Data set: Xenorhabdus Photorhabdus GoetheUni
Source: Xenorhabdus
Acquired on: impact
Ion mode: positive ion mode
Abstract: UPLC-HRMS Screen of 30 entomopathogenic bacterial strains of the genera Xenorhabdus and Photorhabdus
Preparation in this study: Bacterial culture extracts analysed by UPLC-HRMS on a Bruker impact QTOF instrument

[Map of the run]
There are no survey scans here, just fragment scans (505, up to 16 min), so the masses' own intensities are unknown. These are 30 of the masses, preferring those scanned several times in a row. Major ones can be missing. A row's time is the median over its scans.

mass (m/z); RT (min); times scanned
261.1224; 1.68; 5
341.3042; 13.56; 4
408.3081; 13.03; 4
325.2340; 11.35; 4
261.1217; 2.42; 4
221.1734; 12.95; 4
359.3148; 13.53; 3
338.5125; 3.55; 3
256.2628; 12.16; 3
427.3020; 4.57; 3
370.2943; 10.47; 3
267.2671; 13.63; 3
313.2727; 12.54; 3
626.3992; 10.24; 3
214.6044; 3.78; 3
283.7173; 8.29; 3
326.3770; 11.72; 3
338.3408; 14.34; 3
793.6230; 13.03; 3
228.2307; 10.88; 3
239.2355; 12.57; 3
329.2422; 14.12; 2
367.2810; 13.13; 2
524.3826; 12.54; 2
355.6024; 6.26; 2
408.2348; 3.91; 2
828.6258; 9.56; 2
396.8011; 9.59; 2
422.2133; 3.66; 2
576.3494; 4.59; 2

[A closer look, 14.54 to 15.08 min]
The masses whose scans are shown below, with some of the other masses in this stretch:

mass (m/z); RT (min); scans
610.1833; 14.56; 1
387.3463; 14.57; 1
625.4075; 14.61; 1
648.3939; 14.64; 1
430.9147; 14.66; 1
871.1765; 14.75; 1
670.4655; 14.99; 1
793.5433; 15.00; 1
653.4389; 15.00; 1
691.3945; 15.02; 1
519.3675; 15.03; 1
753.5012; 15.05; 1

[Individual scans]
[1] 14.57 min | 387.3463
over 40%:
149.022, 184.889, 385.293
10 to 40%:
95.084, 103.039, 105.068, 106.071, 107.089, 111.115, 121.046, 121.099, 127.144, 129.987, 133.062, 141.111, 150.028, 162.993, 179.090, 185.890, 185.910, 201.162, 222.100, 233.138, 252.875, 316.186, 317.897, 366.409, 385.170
Best ion formula, uncertain: C23H47O4+. This scan alone may not settle the call. Much of the strong signal is not assigned to this ion.

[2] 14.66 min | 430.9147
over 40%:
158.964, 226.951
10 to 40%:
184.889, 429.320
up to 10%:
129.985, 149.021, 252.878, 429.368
Likely salt cluster ion.

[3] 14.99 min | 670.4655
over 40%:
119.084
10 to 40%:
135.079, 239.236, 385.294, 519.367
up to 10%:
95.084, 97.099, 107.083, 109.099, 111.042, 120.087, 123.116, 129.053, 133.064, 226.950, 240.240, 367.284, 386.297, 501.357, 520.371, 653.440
Best ion formula, uncertain: C40H64NO7+.
Assigned peaks: 653.440: C40H61O7+; 519.367: C31H51O6+; 501.357: C31H49O5+; 239.236: C16H31O+; 135.079: C9H11O+; 129.053: C6H9O3+; 119.084: C9H11+; 111.042: C6H7O2+; 109.099: C8H13+; 95.084: C7H11+

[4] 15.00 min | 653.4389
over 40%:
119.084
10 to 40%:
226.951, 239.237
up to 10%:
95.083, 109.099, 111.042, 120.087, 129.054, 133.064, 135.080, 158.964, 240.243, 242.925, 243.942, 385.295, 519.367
Best ion formula, uncertain: C40H61O7+. This ion alone may not settle the call.
Assigned peaks: 385.295: C22H41O5+; 239.237: C16H31O+; 119.084: C9H11+; 111.042: C6H7O2+

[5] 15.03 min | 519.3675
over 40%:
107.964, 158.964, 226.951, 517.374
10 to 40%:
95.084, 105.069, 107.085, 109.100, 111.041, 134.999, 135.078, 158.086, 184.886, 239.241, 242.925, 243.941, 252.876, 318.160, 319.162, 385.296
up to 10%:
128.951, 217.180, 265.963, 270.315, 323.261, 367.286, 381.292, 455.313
No annotation.

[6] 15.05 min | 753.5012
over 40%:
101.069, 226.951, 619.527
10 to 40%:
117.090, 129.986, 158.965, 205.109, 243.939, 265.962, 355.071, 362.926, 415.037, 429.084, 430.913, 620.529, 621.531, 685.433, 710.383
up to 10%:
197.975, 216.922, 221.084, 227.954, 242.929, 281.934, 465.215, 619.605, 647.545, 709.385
Precursor loses C5H8 to 685.433. Fragments with one fitting formula: 101.069 C4H9N2O+.

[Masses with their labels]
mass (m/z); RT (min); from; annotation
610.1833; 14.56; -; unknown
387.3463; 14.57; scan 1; tentatively C23H47O4+ (the spectrum may be mixed)
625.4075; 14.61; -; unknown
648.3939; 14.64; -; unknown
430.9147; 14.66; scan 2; probably a salt cluster ion
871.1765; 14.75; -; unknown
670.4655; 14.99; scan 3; tentatively C40H64NO7+
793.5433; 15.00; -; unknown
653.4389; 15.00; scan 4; tentatively C40H61O7+
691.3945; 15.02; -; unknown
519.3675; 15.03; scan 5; unknown
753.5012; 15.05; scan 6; unknown